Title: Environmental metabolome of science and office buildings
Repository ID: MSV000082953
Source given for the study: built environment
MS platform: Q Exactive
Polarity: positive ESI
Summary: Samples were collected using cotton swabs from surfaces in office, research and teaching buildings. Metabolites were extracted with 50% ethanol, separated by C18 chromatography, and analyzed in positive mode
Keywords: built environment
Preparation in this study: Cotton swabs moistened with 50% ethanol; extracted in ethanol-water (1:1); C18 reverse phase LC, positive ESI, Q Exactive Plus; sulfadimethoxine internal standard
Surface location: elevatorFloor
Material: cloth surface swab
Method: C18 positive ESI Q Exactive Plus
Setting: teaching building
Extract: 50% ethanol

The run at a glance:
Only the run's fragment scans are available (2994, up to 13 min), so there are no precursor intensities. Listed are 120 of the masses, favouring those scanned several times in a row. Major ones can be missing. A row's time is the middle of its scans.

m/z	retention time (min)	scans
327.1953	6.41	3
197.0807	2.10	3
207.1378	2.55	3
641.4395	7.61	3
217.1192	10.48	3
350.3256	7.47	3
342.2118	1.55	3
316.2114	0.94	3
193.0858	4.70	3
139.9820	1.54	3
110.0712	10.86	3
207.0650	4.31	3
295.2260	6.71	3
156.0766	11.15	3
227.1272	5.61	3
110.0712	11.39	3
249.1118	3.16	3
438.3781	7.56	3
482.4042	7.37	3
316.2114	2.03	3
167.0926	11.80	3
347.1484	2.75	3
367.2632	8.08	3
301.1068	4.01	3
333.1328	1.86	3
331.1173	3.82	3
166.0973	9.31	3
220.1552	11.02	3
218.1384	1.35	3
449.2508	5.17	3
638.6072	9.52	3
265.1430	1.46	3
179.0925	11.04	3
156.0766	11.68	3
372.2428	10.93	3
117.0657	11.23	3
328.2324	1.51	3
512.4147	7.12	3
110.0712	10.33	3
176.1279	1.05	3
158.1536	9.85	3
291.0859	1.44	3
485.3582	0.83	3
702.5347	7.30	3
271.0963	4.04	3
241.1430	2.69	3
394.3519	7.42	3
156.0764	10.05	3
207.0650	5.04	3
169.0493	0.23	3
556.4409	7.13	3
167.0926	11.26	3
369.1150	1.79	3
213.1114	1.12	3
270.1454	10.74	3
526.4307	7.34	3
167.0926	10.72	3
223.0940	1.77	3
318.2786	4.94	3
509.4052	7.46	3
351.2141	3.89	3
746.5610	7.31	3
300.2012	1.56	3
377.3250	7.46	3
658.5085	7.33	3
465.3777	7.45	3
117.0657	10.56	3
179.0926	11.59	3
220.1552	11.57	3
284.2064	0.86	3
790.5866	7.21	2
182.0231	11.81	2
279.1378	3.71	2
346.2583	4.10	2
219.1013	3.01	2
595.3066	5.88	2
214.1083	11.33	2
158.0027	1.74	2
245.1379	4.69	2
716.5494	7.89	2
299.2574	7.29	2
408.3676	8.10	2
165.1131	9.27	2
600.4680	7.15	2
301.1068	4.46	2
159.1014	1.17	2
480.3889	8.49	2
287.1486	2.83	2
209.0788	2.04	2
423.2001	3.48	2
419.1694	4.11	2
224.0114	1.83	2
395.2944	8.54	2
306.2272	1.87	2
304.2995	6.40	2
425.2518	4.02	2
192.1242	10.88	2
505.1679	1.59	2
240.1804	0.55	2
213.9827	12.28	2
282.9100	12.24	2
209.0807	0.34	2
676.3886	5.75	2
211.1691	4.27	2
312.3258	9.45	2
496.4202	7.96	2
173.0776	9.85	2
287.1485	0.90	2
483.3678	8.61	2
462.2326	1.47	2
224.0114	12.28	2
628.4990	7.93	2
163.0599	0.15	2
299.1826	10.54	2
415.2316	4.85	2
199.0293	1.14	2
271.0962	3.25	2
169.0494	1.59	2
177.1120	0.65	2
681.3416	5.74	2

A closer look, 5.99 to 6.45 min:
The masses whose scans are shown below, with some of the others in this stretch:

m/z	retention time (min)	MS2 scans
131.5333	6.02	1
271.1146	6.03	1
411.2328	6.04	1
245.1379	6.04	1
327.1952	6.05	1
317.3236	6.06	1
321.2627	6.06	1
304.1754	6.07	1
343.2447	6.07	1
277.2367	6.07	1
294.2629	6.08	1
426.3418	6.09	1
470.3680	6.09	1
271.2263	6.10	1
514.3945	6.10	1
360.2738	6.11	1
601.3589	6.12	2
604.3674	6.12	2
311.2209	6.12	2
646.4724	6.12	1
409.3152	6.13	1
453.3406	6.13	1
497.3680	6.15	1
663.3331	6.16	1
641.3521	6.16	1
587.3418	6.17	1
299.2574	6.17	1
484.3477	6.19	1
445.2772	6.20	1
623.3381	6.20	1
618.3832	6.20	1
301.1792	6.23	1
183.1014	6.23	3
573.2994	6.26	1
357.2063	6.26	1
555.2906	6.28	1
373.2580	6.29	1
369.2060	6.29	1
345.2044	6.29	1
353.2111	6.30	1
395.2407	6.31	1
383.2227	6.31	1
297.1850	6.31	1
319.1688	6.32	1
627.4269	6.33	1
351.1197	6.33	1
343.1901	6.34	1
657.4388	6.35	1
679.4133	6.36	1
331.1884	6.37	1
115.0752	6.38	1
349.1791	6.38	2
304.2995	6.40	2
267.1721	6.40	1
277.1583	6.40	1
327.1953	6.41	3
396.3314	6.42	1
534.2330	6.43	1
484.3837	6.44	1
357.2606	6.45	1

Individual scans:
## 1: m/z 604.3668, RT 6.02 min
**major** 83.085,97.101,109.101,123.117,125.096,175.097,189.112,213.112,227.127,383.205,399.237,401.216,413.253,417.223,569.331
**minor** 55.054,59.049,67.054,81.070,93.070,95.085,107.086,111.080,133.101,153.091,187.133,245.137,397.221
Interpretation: Ion C30H54NO11+, likely [M+NH4]+ of C30H50O11; structure open. (p = 0.98). Likely class: Glycerolipids.
Peak formulas, by exact mass: m/z 55.054 C4H7+ | m/z 59.049 C3H7O+ | m/z 67.054 C5H7+ | m/z 81.070 C6H9+ | m/z 83.085 C6H11+ | m/z 93.070 C7H9+ | m/z 95.085 C7H11+ | m/z 97.101 C7H13+ | m/z 107.086 C8H11+ | m/z 109.101 C8H13+ | m/z 111.080 C7H11O+ | m/z 123.117 C9H15+ | m/z 125.096 C8H13O+ | m/z 133.101 C10H13+ | m/z 153.091 C9H13O2+ | m/z 175.097 C8H15O4+ | m/z 187.133 C10H19O3+ | m/z 189.112 C9H17O4+ | m/z 213.112 C11H17O4+ | m/z 227.127 C12H19O4+ | m/z 245.137 C12H21O5+ | m/z 383.205 C20H31O7+ | m/z 397.221 C21H33O7+ | m/z 399.237 C21H35O7+ | m/z 401.216 C20H33O8+ | m/z 413.253 C22H37O7+ | m/z 569.331 C30H49O10+ loss of H2O + NH3

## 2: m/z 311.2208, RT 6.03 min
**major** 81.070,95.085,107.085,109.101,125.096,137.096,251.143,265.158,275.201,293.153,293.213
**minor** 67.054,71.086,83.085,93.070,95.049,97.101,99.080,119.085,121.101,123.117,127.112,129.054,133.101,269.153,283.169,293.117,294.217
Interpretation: The ion is C18H31O4+. (p = 0.97).
Peak formulas, by exact mass: m/z 67.054 C5H7+ | m/z 71.086 C5H11+ | m/z 81.070 C6H9+ | m/z 83.085 C6H11+ | m/z 93.070 C7H9+ | m/z 95.049 C6H7O+ | m/z 95.085 C7H11+ | m/z 97.101 C7H13+ | m/z 99.080 C6H11O+ | m/z 107.085 C8H11+ | m/z 109.101 C8H13+ | m/z 119.085 C9H11+ | m/z 121.101 C9H13+ | m/z 123.117 C9H15+ | m/z 125.096 C8H13O+ | m/z 127.112 C8H15O+ | m/z 129.054 C6H9O3+ | m/z 133.101 C10H13+ | m/z 137.096 C9H13O+ | m/z 275.201 C18H27O2+ loss of 2 H2O

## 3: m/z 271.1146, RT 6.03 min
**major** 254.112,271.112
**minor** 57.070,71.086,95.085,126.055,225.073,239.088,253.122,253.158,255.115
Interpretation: Candidate ion formulas, none certain: C17H19OS+ 0.45. Low-mass fragments fit 126.055 C6H8NO2+, 71.086 C5H11+, 57.070 C4H9+.

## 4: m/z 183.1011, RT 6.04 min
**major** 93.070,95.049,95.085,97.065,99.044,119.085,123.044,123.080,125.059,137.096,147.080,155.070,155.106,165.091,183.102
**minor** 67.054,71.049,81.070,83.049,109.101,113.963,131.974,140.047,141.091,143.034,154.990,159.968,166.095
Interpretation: The ion is C10H15O3+. (p = 1.00).
Peak formulas, by exact mass: m/z 67.054 C5H7+ | m/z 71.049 C4H7O+ | m/z 81.070 C6H9+ | m/z 83.049 C5H7O+ | m/z 93.070 C7H9+ loss of C3H6O3 | m/z 95.049 C6H7O+ loss of C4H8O2 | m/z 95.085 C7H11+ loss of C3H4O3 | m/z 97.065 C6H9O+ loss of C4H6O2 | m/z 99.044 C5H7O2+ loss of C5H8O | m/z 109.101 C8H13+ loss of C2H2O3 | m/z 119.085 C9H11+ loss of CH2O2 + H2O | m/z 123.044 C7H7O2+ loss of C3H8O | m/z 123.080 C8H11O+ loss of C2H4O2 | m/z 125.059 C7H9O2+ loss of C3H6O | m/z 137.096 C9H13O+ loss of CH2O2 | m/z 140.047 C7H8O3+• | m/z 141.091 C8H13O2+ loss of C2H2O | m/z 147.080 C10H11O+ loss of 2 H2O | m/z 155.070 C8H11O3+ loss of C2H4 | m/z 155.106 C9H15O2+ loss of CO | m/z 165.091 C10H13O2+ loss of H2O | m/z 183.102 C10H15O3+ precursor

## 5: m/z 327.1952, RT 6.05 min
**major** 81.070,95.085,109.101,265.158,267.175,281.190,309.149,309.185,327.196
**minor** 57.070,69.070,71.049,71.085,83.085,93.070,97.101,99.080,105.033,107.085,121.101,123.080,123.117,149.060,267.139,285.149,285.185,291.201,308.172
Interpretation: The ion is C21H27O3+. (p = 1.00).
Peak formulas, by exact mass: m/z 57.070 C4H9+ | m/z 69.070 C5H9+ | m/z 71.049 C4H7O+ | m/z 71.085 C5H11+ | m/z 81.070 C6H9+ | m/z 83.085 C6H11+ | m/z 93.070 C7H9+ | m/z 95.085 C7H11+ | m/z 97.101 C7H13+ | m/z 99.080 C6H11O+ | m/z 105.033 C7H5O+ | m/z 107.085 C8H11+ | m/z 109.101 C8H13+ | m/z 121.101 C9H13+ | m/z 123.080 C8H11O+ | m/z 123.117 C9H15+ | m/z 149.060 C9H9O2+ | m/z 265.158 C19H21O+ loss of C2H6O2 | m/z 267.175 C19H23O+ loss of C2H4O2 | m/z 281.190 C20H25O+ loss of CH2O2 | m/z 285.185 C19H25O2+ loss of C2H2O | m/z 309.185 C21H25O2+ loss of H2O | m/z 327.196 C21H27O3+ precursor

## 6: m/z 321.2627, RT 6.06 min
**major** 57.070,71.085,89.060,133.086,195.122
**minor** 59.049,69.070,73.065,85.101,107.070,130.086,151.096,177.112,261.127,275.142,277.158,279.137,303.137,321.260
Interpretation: Ion C17H37O5+, likely [M+H]+ of C17H36O5; structure open. (p = 0.94). Likely class: Organooxygen compounds.
Peak formulas, by exact mass: m/z 57.070 C4H9+ | m/z 59.049 C3H7O+ | m/z 69.070 C5H9+ | m/z 71.085 C5H11+ | m/z 73.065 C4H9O+ | m/z 85.101 C6H13+ | m/z 107.070 C4H11O3+ | m/z 151.096 C6H15O4+ | m/z 195.122 C8H19O5+ | m/z 321.260 C17H37O5+ precursor

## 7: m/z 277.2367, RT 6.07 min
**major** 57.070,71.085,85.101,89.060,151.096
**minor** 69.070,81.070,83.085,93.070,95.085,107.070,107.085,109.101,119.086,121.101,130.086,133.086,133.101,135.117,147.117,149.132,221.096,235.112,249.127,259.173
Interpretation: [M+H]+ of C15H32O4; best candidate, uncertain: 2-[2-(2-nonoxyethoxy)ethoxy]ethanol, CCCCCCCCCOCCOCCOCCO. (p = 0.55).
Chance of each structure for C15H32O4 [M+H]+: 2-[2-(2-nonoxyethoxy)ethoxy]ethanol, CCCCCCCCCOCCOCCOCCO (0.55) | something else (0.45)
Peak formulas, by exact mass: m/z 57.070 C4H9+ | m/z 69.070 C5H9+ | m/z 71.085 C5H11+ | m/z 81.070 C6H9+ | m/z 83.085 C6H11+ | m/z 85.101 C6H13+ | m/z 93.070 C7H9+ | m/z 95.085 C7H11+ | m/z 107.070 C4H11O3+ | m/z 107.085 C8H11+ | m/z 109.101 C8H13+ | m/z 119.086 C9H11+ | m/z 121.101 C9H13+ | m/z 133.101 C10H13+ | m/z 135.117 C10H15+ | m/z 147.117 C11H15+ | m/z 149.132 C11H17+ | m/z 151.096 C6H15O4+

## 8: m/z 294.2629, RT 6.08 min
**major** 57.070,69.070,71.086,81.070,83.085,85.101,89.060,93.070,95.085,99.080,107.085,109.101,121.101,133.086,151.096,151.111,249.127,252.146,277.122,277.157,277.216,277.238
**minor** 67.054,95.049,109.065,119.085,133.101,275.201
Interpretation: Appears at about the same time as scan 7, and the two masses fit one molecule, C15H32O4, as [M+H]+ there and [M+NH4]+ here. That would make the ion C15H36NO4+.
Chance of each structure for C15H32O4 [M+NH4]+: 2-[2-(2-nonoxyethoxy)ethoxy]ethanol, CCCCCCCCCOCCOCCOCCO (0.44) | 2-[2-[2-(6-methyloctoxy)ethoxy]ethoxy]ethanol, CCC(C)CCCCCOCCOCCOCCO (0.03) | something else (0.53)
Peak formulas, by exact mass: m/z 57.070 C4H9+ | m/z 67.054 C5H7+ | m/z 69.070 C5H9+ | m/z 71.086 C5H11+ | m/z 81.070 C6H9+ | m/z 83.085 C6H11+ | m/z 85.101 C6H13+ | m/z 93.070 C7H9+ | m/z 95.049 C6H7O+ | m/z 95.085 C7H11+ | m/z 99.080 C6H11O+ | m/z 107.085 C8H11+ | m/z 109.065 C7H9O+ | m/z 109.101 C8H13+ | m/z 119.085 C9H11+ | m/z 121.101 C9H13+ | m/z 133.101 C10H13+ | m/z 151.096 C6H15O4+ | m/z 151.111 C10H15O+

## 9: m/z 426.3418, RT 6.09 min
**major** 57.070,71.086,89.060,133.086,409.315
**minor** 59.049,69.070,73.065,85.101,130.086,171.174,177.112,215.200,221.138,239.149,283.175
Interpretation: [M+NH4]+ of C21H44O7; a weak lead is CCCCCCCCCOCCOCCOCCOCCOCCOCCO or something close to it. (p = 0.51). Likely class: Organooxygen compounds.
Chance of each structure for C21H44O7 [M+NH4]+: CCCCCCCCCOCCOCCOCCOCCOCCOCCO (0.37) | CC(C)CCCCCCOCCOCCOCCOCCOCCOCCO (in silico) (0.04) | something else (0.59)
Peak formulas, by exact mass: m/z 57.070 C4H9+ | m/z 59.049 C3H7O+ | m/z 69.070 C5H9+ | m/z 71.086 C5H11+ | m/z 73.065 C4H9O+ | m/z 85.101 C6H13+ | m/z 89.060 C4H9O2+ | m/z 133.086 C6H13O3+ | m/z 171.174 C11H23O+ | m/z 177.112 C8H17O4+ | m/z 215.200 C13H27O2+ | m/z 221.138 C10H21O5+ | m/z 239.149 C10H23O6+ | m/z 283.175 C12H27O7+ | m/z 409.315 C21H45O7+ loss of NH3

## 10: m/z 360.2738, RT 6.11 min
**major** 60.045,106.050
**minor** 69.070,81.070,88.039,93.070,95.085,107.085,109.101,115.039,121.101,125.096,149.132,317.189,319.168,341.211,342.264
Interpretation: Ion C19H38NO5+, likely [M+H]+ of C19H37NO5; structure open. (p = 0.97). Likely class: Carboxylic acids and derivatives.
Peak formulas, by exact mass: m/z 60.045 C2H6NO+ | m/z 69.070 C5H9+ | m/z 81.070 C6H9+ | m/z 88.039 C3H6NO2+ | m/z 93.070 C7H9+ | m/z 95.085 C7H11+ | m/z 106.050 C3H8NO3+ | m/z 107.085 C8H11+ | m/z 109.101 C8H13+ | m/z 115.039 C5H7O3+ | m/z 121.101 C9H13+ | m/z 125.096 C8H13O+ | m/z 149.132 C11H17+ | m/z 342.264 C19H36NO4+ loss of H2O

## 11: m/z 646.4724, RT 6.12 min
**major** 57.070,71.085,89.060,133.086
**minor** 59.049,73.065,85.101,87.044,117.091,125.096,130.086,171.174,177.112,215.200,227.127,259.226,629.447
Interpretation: The ion is C31H68NO12+. (p = 1.00).
Peak formulas, by exact mass: m/z 57.070 C4H9+ | m/z 59.049 C3H7O+ | m/z 71.085 C5H11+ | m/z 73.065 C4H9O+ | m/z 85.101 C6H13+ | m/z 87.044 C4H7O2+ | m/z 89.060 C4H9O2+ | m/z 117.091 C6H13O2+ | m/z 125.096 C8H13O+ | m/z 133.086 C6H13O3+ | m/z 171.174 C11H23O+ | m/z 177.112 C8H17O4+ | m/z 215.200 C13H27O2+ | m/z 227.127 C12H19O4+ | m/z 259.226 C15H31O3+ | m/z 629.447 C31H65O12+ loss of NH3

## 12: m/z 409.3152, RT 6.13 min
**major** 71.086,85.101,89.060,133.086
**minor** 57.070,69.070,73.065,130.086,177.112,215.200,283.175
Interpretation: Elutes with scan 9, and together they fit one molecule, C21H44O7, as [M+NH4]+ there and [M+H]+ here. That would make the ion C21H45O7+.
Peak formulas, by exact mass: m/z 57.070 C4H9+ | m/z 69.070 C5H9+ | m/z 71.086 C5H11+ | m/z 73.065 C4H9O+ | m/z 85.101 C6H13+ | m/z 89.060 C4H9O2+ | m/z 133.086 C6H13O3+ | m/z 177.112 C8H17O4+ | m/z 215.200 C13H27O2+ | m/z 283.175 C12H27O7+

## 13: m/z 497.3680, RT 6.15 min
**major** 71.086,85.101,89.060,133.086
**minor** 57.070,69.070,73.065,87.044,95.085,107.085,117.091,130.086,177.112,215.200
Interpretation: The ion is C25H53O9+. (p = 0.99).
Peak formulas, by exact mass: m/z 57.070 C4H9+ | m/z 69.070 C5H9+ | m/z 71.086 C5H11+ | m/z 73.065 C4H9O+ | m/z 85.101 C6H13+ | m/z 87.044 C4H7O2+ | m/z 89.060 C4H9O2+ | m/z 95.085 C7H11+ | m/z 107.085 C8H11+ | m/z 117.091 C6H13O2+ | m/z 133.086 C6H13O3+ | m/z 177.112 C8H17O4+ | m/z 215.200 C13H27O2+

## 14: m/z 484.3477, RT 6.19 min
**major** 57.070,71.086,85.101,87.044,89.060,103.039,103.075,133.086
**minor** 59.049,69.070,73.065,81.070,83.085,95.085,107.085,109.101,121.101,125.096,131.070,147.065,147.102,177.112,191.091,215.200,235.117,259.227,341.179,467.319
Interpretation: Ion C23H50NO9+, likely [M+NH4]+ of C23H46O9; structure open. (p = 0.97).
Chance of each structure for C23H46O9 [M+NH4]+: CCCCCCCCCOCCOCCOCCOCCOCCOCCOCC(=O)O (in silico) (0.18) | something else (0.82)
Peak formulas, by exact mass: m/z 57.070 C4H9+ | m/z 59.049 C3H7O+ | m/z 69.070 C5H9+ | m/z 71.086 C5H11+ | m/z 73.065 C4H9O+ | m/z 81.070 C6H9+ | m/z 83.085 C6H11+ | m/z 85.101 C6H13+ | m/z 87.044 C4H7O2+ | m/z 89.060 C4H9O2+ | m/z 95.085 C7H11+ | m/z 103.039 C4H7O3+ | m/z 103.075 C5H11O2+ | m/z 107.085 C8H11+ | m/z 109.101 C8H13+ | m/z 121.101 C9H13+ | m/z 125.096 C8H13O+ | m/z 131.070 C6H11O3+ | m/z 133.086 C6H13O3+ | m/z 147.065 C6H11O4+ | m/z 147.102 C7H15O3+ | m/z 177.112 C8H17O4+ | m/z 191.091 C8H15O5+ | m/z 215.200 C13H27O2+ | m/z 235.117 C10H19O6+ | m/z 259.227 C15H31O3+ | m/z 341.179 C14H29O9+ | m/z 467.319 C23H47O9+ loss of NH3

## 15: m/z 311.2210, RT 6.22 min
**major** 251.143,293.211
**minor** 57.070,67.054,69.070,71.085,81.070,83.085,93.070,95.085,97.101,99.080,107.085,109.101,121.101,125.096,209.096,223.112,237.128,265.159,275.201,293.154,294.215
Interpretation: The ion is C18H31O4+. (p = 0.99).
Peak formulas, by exact mass: m/z 57.070 C4H9+ | m/z 67.054 C5H7+ | m/z 69.070 C5H9+ | m/z 71.085 C5H11+ | m/z 81.070 C6H9+ | m/z 83.085 C6H11+ | m/z 93.070 C7H9+ | m/z 95.085 C7H11+ | m/z 97.101 C7H13+ | m/z 99.080 C6H11O+ | m/z 107.085 C8H11+ | m/z 109.101 C8H13+ | m/z 121.101 C9H13+ | m/z 125.096 C8H13O+ | m/z 293.211 C18H29O3+ loss of H2O

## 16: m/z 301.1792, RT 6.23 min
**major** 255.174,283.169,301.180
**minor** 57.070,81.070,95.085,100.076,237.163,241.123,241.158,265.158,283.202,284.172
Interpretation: The ion is C19H25O3+. (p = 0.99).
Peak formulas, by exact mass: m/z 57.070 C4H9+ | m/z 81.070 C6H9+ | m/z 95.085 C7H11+ | m/z 237.163 C18H21+ loss of CH2O2 + H2O | m/z 241.158 C17H21O+ loss of C2H4O2 | m/z 255.174 C18H23O+ loss of CH2O2 | m/z 265.158 C19H21O+ loss of 2 H2O | m/z 283.169 C19H23O2+ loss of H2O | m/z 301.180 C19H25O3+ precursor

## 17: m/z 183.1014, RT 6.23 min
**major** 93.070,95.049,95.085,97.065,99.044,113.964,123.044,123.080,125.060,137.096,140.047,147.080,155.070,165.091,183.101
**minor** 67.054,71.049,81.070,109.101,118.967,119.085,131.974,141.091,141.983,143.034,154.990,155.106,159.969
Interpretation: The ion is C10H15O3+. (p = 1.00).
Peak formulas, by exact mass: m/z 67.054 C5H7+ | m/z 71.049 C4H7O+ | m/z 81.070 C6H9+ | m/z 93.070 C7H9+ loss of C3H6O3 | m/z 95.049 C6H7O+ loss of C4H8O2 | m/z 95.085 C7H11+ loss of C3H4O3 | m/z 97.065 C6H9O+ loss of C4H6O2 | m/z 99.044 C5H7O2+ loss of C5H8O | m/z 109.101 C8H13+ loss of C2H2O3 | m/z 119.085 C9H11+ loss of CH2O2 + H2O | m/z 123.044 C7H7O2+ loss of C3H8O | m/z 123.080 C8H11O+ loss of C2H4O2 | m/z 125.060 C7H9O2+ loss of C3H6O | m/z 137.096 C9H13O+ loss of CH2O2 | m/z 140.047 C7H8O3+• | m/z 141.091 C8H13O2+ loss of C2H2O | m/z 147.080 C10H11O+ loss of 2 H2O | m/z 155.070 C8H11O3+ loss of C2H4 | m/z 155.106 C9H15O2+ loss of CO | m/z 165.091 C10H13O2+ loss of H2O | m/z 183.101 C10H15O3+ precursor

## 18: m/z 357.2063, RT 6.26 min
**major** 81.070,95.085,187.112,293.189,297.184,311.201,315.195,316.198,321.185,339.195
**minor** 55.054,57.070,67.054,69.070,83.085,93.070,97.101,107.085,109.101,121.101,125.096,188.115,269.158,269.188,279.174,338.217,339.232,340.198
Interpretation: Best ion formula, uncertain: C22H29O4+. (p = 0.88).
Peak formulas, by exact mass: m/z 55.054 C4H7+ | m/z 57.070 C4H9+ | m/z 67.054 C5H7+ | m/z 69.070 C5H9+ | m/z 81.070 C6H9+ | m/z 83.085 C6H11+ | m/z 93.070 C7H9+ | m/z 95.085 C7H11+ | m/z 97.101 C7H13+ | m/z 107.085 C8H11+ | m/z 109.101 C8H13+ | m/z 121.101 C9H13+ | m/z 125.096 C8H13O+ | m/z 187.112 C13H15O+ | m/z 279.174 C20H23O+ loss of C2H6O3 | m/z 293.189 C21H25O+ loss of CH2O2 + H2O | m/z 297.184 C20H25O2+ loss of C2H4O2 | m/z 311.201 C21H27O2+ loss of CH2O2 | m/z 315.195 C20H27O3+ loss of C2H2O | m/z 321.185 C22H25O2+ loss of 2 H2O | m/z 339.195 C22H27O3+ loss of H2O

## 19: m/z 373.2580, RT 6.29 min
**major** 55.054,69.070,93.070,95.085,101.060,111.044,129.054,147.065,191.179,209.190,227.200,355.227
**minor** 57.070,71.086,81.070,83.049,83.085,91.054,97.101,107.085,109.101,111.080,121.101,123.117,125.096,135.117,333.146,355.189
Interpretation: Ion C20H37O6+, likely [M+H]+ of C20H36O6; structure open. (p = 0.97).
Peak formulas, by exact mass: m/z 55.054 C4H7+ | m/z 57.070 C4H9+ | m/z 69.070 C5H9+ | m/z 71.086 C5H11+ | m/z 81.070 C6H9+ | m/z 83.049 C5H7O+ | m/z 83.085 C6H11+ | m/z 91.054 C7H7+ | m/z 93.070 C7H9+ | m/z 95.085 C7H11+ | m/z 97.101 C7H13+ | m/z 101.060 C5H9O2+ | m/z 107.085 C8H11+ | m/z 109.101 C8H13+ | m/z 111.044 C6H7O2+ | m/z 111.080 C7H11O+ | m/z 121.101 C9H13+ | m/z 123.117 C9H15+ | m/z 125.096 C8H13O+ | m/z 129.054 C6H9O3+ | m/z 135.117 C10H15+ | m/z 147.065 C6H11O4+ | m/z 191.179 C14H23+ | m/z 209.190 C14H25O+ | m/z 227.200 C14H27O2+

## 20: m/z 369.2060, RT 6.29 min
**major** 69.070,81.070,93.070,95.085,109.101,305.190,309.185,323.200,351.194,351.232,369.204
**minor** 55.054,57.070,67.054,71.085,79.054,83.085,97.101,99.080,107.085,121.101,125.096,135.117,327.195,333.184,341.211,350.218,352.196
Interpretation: The ion is C23H29O4+. (p = 1.00).
Peak formulas, by exact mass: m/z 55.054 C4H7+ | m/z 57.070 C4H9+ | m/z 67.054 C5H7+ | m/z 69.070 C5H9+ | m/z 71.085 C5H11+ | m/z 79.054 C6H7+ | m/z 81.070 C6H9+ | m/z 83.085 C6H11+ | m/z 93.070 C7H9+ | m/z 95.085 C7H11+ | m/z 97.101 C7H13+ | m/z 99.080 C6H11O+ | m/z 107.085 C8H11+ | m/z 109.101 C8H13+ | m/z 121.101 C9H13+ | m/z 125.096 C8H13O+ | m/z 135.117 C10H15+ | m/z 305.190 C22H25O+ loss of CH2O2 + H2O | m/z 309.185 C21H25O2+ loss of C2H4O2 | m/z 323.200 C22H27O2+ loss of CH2O2 | m/z 327.195 C21H27O3+ loss of C2H2O | m/z 333.184 C23H25O2+ loss of 2 H2O | m/z 341.211 C22H29O3+ loss of CO | m/z 351.194 C23H27O3+ loss of H2O | m/z 369.204 C23H29O4+ precursor

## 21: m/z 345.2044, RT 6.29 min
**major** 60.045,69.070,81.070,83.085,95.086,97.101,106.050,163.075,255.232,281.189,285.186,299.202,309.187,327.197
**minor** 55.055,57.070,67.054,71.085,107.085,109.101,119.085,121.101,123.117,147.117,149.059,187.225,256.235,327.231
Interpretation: Best ion formula, uncertain: C21H29O4+. (p = 0.58).
Peak formulas, by exact mass: m/z 55.055 C4H7+ | m/z 57.070 C4H9+ | m/z 67.054 C5H7+ | m/z 69.070 C5H9+ | m/z 71.085 C5H11+ | m/z 81.070 C6H9+ | m/z 83.085 C6H11+ | m/z 95.086 C7H11+ | m/z 97.101 C7H13+ | m/z 107.085 C8H11+ | m/z 109.101 C8H13+ | m/z 119.085 C9H11+ | m/z 121.101 C9H13+ | m/z 123.117 C9H15+ | m/z 147.117 C11H15+ | m/z 149.059 C9H9O2+ | m/z 163.075 C10H11O2+ | m/z 281.189 C20H25O+ loss of CH2O2 + H2O

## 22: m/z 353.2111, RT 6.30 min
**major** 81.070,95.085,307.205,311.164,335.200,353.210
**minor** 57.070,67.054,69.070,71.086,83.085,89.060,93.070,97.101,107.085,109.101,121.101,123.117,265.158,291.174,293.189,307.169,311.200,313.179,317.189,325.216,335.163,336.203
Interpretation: Neutral losses: H2O to 335.200, C3H6 to 311.164, CH2O2 to 307.205, C2H4O2 to 293.189. Low-mass fragments fit 123.117 C9H15+, 121.101 C9H13+, 109.101 C8H13+, 107.085 C8H11+, 97.101 C7H13+, 95.085 C7H11+, 93.070 C7H9+, 89.060 C4H9O2+, 83.085 C6H11+, 81.070 C6H9+, 71.086 C5H11+, 69.070 C5H9+, 67.054 C5H7+, 57.070 C4H9+.

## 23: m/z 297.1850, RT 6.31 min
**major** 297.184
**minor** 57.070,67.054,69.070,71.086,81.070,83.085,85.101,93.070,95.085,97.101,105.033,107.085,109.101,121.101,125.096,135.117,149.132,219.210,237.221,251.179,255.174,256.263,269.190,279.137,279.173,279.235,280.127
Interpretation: The ion is C20H25O2+. (p = 0.99).
Peak formulas, by exact mass: m/z 57.070 C4H9+ | m/z 67.054 C5H7+ | m/z 69.070 C5H9+ | m/z 71.086 C5H11+ | m/z 81.070 C6H9+ | m/z 83.085 C6H11+ | m/z 85.101 C6H13+ | m/z 93.070 C7H9+ | m/z 95.085 C7H11+ | m/z 97.101 C7H13+ | m/z 105.033 C7H5O+ | m/z 107.085 C8H11+ | m/z 109.101 C8H13+ | m/z 121.101 C9H13+ | m/z 125.096 C8H13O+ | m/z 135.117 C10H15+ | m/z 149.132 C11H17+ | m/z 251.179 C19H23+ loss of CH2O2 | m/z 255.174 C18H23O+ loss of C2H2O | m/z 269.190 C19H25O+ loss of CO | m/z 279.173 C20H23O+ loss of H2O | m/z 297.184 C20H25O2+ precursor

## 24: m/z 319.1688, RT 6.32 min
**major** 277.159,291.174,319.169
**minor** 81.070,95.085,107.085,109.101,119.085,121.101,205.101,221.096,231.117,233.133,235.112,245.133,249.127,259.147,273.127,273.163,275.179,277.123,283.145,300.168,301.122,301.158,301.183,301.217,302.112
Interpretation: Best ion formula, uncertain: C22H23O2+. (p = 0.87).
Peak formulas, by exact mass: m/z 81.070 C6H9+ | m/z 95.085 C7H11+ | m/z 107.085 C8H11+ | m/z 109.101 C8H13+ | m/z 119.085 C9H11+ | m/z 121.101 C9H13+ | m/z 205.101 C16H13+ | m/z 221.096 C16H13O+ loss of C6H10O | m/z 231.117 C18H15+ loss of C4H8O2 | m/z 233.133 C18H17+ loss of C4H6O2 | m/z 235.112 C17H15O+ loss of C5H8O | m/z 245.133 C19H17+ loss of C3H6O2 | m/z 249.127 C18H17O+ loss of C4H6O | m/z 259.147 C20H19+ loss of C2H4O2 | m/z 273.127 C20H17O+ loss of C2H6O | m/z 273.163 C21H21+ loss of CH2O2 | m/z 275.179 C21H23+ loss of CO2 | m/z 277.123 C19H17O2+ loss of C3H6 | m/z 277.159 C20H21O+ loss of C2H2O | m/z 291.174 C21H23O+ loss of CO | m/z 301.158 C22H21O+ loss of H2O | m/z 319.169 C22H23O2+ precursor

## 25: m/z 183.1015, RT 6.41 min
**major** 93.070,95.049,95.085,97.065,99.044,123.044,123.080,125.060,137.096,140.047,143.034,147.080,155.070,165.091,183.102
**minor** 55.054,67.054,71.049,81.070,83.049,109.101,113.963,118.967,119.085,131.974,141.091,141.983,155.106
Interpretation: The ion is C10H15O3+. (p = 1.00).
Peak formulas, by exact mass: m/z 55.054 C4H7+ | m/z 67.054 C5H7+ | m/z 71.049 C4H7O+ | m/z 81.070 C6H9+ | m/z 83.049 C5H7O+ | m/z 93.070 C7H9+ loss of C3H6O3 | m/z 95.049 C6H7O+ loss of C4H8O2 | m/z 95.085 C7H11+ loss of C3H4O3 | m/z 97.065 C6H9O+ loss of C4H6O2 | m/z 99.044 C5H7O2+ loss of C5H8O | m/z 109.101 C8H13+ loss of C2H2O3 | m/z 119.085 C9H11+ loss of CH2O2 + H2O | m/z 123.044 C7H7O2+ loss of C3H8O | m/z 123.080 C8H11O+ loss of C2H4O2 | m/z 125.060 C7H9O2+ loss of C3H6O | m/z 137.096 C9H13O+ loss of CH2O2 | m/z 140.047 C7H8O3+• | m/z 141.091 C8H13O2+ loss of C2H2O | m/z 147.080 C10H11O+ loss of 2 H2O | m/z 155.070 C8H11O3+ loss of C2H4 | m/z 155.106 C9H15O2+ loss of CO | m/z 165.091 C10H13O2+ loss of H2O | m/z 183.102 C10H15O3+ precursor

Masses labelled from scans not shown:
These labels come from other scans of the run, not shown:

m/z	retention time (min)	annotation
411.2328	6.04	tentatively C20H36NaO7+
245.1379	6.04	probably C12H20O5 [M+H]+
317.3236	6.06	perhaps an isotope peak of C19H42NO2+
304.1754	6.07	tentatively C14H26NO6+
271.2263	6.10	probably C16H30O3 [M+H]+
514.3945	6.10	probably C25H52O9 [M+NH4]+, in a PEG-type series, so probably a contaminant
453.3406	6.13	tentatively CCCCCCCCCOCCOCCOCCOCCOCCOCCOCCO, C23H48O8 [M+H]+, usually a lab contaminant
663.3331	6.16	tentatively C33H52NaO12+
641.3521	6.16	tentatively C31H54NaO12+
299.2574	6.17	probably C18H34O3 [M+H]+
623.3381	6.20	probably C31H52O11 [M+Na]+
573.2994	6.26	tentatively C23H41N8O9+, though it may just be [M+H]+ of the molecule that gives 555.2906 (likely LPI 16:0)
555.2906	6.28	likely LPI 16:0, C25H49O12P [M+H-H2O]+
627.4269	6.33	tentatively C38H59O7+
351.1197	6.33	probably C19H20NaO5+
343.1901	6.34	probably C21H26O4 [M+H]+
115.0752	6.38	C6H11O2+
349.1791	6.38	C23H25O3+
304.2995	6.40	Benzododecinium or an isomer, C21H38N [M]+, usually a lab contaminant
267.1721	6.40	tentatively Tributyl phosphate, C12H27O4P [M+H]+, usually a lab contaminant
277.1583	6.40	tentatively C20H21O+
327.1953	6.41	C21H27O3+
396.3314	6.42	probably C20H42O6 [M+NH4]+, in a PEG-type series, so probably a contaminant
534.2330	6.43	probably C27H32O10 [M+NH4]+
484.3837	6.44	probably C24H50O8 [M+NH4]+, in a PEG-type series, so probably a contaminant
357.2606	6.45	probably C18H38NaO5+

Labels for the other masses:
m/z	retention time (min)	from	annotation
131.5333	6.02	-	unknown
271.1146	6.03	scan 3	unknown
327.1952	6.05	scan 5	C21H27O3+
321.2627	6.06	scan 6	probably C17H36O5 [M+H]+, in a PEG-type series, so probably a contaminant
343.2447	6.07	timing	probably [M+Na]+ of the molecule that gives 321.2627 (C17H36O5), in a PEG-type series, so probably a contaminant
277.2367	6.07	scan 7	tentatively 2-[2-(2-nonoxyethoxy)ethoxy]ethanol, C15H32O4 [M+H]+, usually a lab contaminant
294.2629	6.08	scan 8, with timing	probably [M+NH4]+ of the molecule that gives 277.2367 (tentatively 2-[2-(2-nonoxyethoxy)ethoxy]ethanol), usually a lab contaminant
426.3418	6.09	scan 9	tentatively CCCCCCCCCOCCOCCOCCOCCOCCOCCO or an isomer, C21H44O7 [M+NH4]+, usually a lab contaminant
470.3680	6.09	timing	probably [M+NH4]+ of the molecule that gives 453.3406 (tentatively CCCCCCCCCOCCOCCOCCOCCOCCOCCOCCO), usually a lab contaminant
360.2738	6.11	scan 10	probably C19H37NO5 [M+H]+
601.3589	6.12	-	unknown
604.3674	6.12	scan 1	probably C30H50O11 [M+NH4]+
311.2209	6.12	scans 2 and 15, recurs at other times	C18H31O4+ (perhaps background, or a peak's tail)
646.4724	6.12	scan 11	C31H68NO12+, in a PEG-type series, so probably a contaminant
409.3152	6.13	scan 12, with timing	probably [M+H]+ of the molecule that gives 426.3418 (tentatively CCCCCCCCCOCCOCCOCCOCCOCCOCCO or an isomer), usually a lab contaminant
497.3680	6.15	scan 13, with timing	probably [M+H]+ of the molecule that gives 514.3945 (C25H52O9), in a PEG-type series, so probably a contaminant
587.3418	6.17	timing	probably [M+H]+ of the molecule that gives 604.3674 (C30H50O11)
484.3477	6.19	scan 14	probably C23H46O9 [M+NH4]+
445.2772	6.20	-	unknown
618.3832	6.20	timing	probably [M+NH4]+ of the molecule that gives 623.3381 (C31H52O11)
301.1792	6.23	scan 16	C19H25O3+
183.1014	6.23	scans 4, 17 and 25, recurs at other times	C10H15O3+ (perhaps background, or a peak's tail)
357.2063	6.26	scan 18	tentatively C22H29O4+
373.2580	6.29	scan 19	probably C20H36O6 [M+H]+
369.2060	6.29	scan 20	C23H29O4+
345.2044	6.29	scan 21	tentatively C21H29O4+
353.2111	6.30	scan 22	unknown
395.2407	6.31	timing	probably [M+Na]+ of the molecule that gives 373.2580 (C20H36O6)
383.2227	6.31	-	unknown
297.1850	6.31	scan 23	C20H25O2+
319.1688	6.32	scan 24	tentatively C22H23O2+
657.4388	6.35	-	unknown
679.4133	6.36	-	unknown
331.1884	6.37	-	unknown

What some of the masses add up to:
- At 6.06 min, 2 masses probably come from one molecule, C17H36O5, in a PEG-type series, so probably a contaminant: 321.2627 [M+H]+ and 343.2447 [M+Na]+.
- At 6.07 min, 2 masses probably come from one molecule, tentatively 2-[2-(2-nonoxyethoxy)ethoxy]ethanol (C15H32O4), usually a lab contaminant: 277.2367 [M+H]+ and 294.2629 [M+NH4]+.
- At 6.09 min, 2 masses probably come from one molecule, tentatively CCCCCCCCCOCCOCCOCCOCCOCCOCCO or an isomer (C21H44O7), usually a lab contaminant: 426.3418 [M+NH4]+ and 409.3152 [M+H]+.
- At 6.10 min, 2 masses probably come from one molecule, C25H52O9, in a PEG-type series, so probably a contaminant: 514.3945 [M+NH4]+ and 497.3680 [M+H]+.
- At 6.12 min, 2 masses probably come from one molecule, C30H50O11: 604.3674 [M+NH4]+ and 587.3418 [M+H]+.
- At 6.13 min, 2 masses probably come from one molecule, tentatively CCCCCCCCCOCCOCCOCCOCCOCCOCCOCCO (C23H48O8), usually a lab contaminant: 453.3406 [M+H]+ and 470.3680 [M+NH4]+.
- At 6.20 min, 2 masses probably come from one molecule, C31H52O11: 623.3381 [M+Na]+ and 618.3832 [M+NH4]+.
- At 6.29 min, 2 masses probably come from one molecule, C20H36O6: 373.2580 [M+H]+ and 395.2407 [M+Na]+.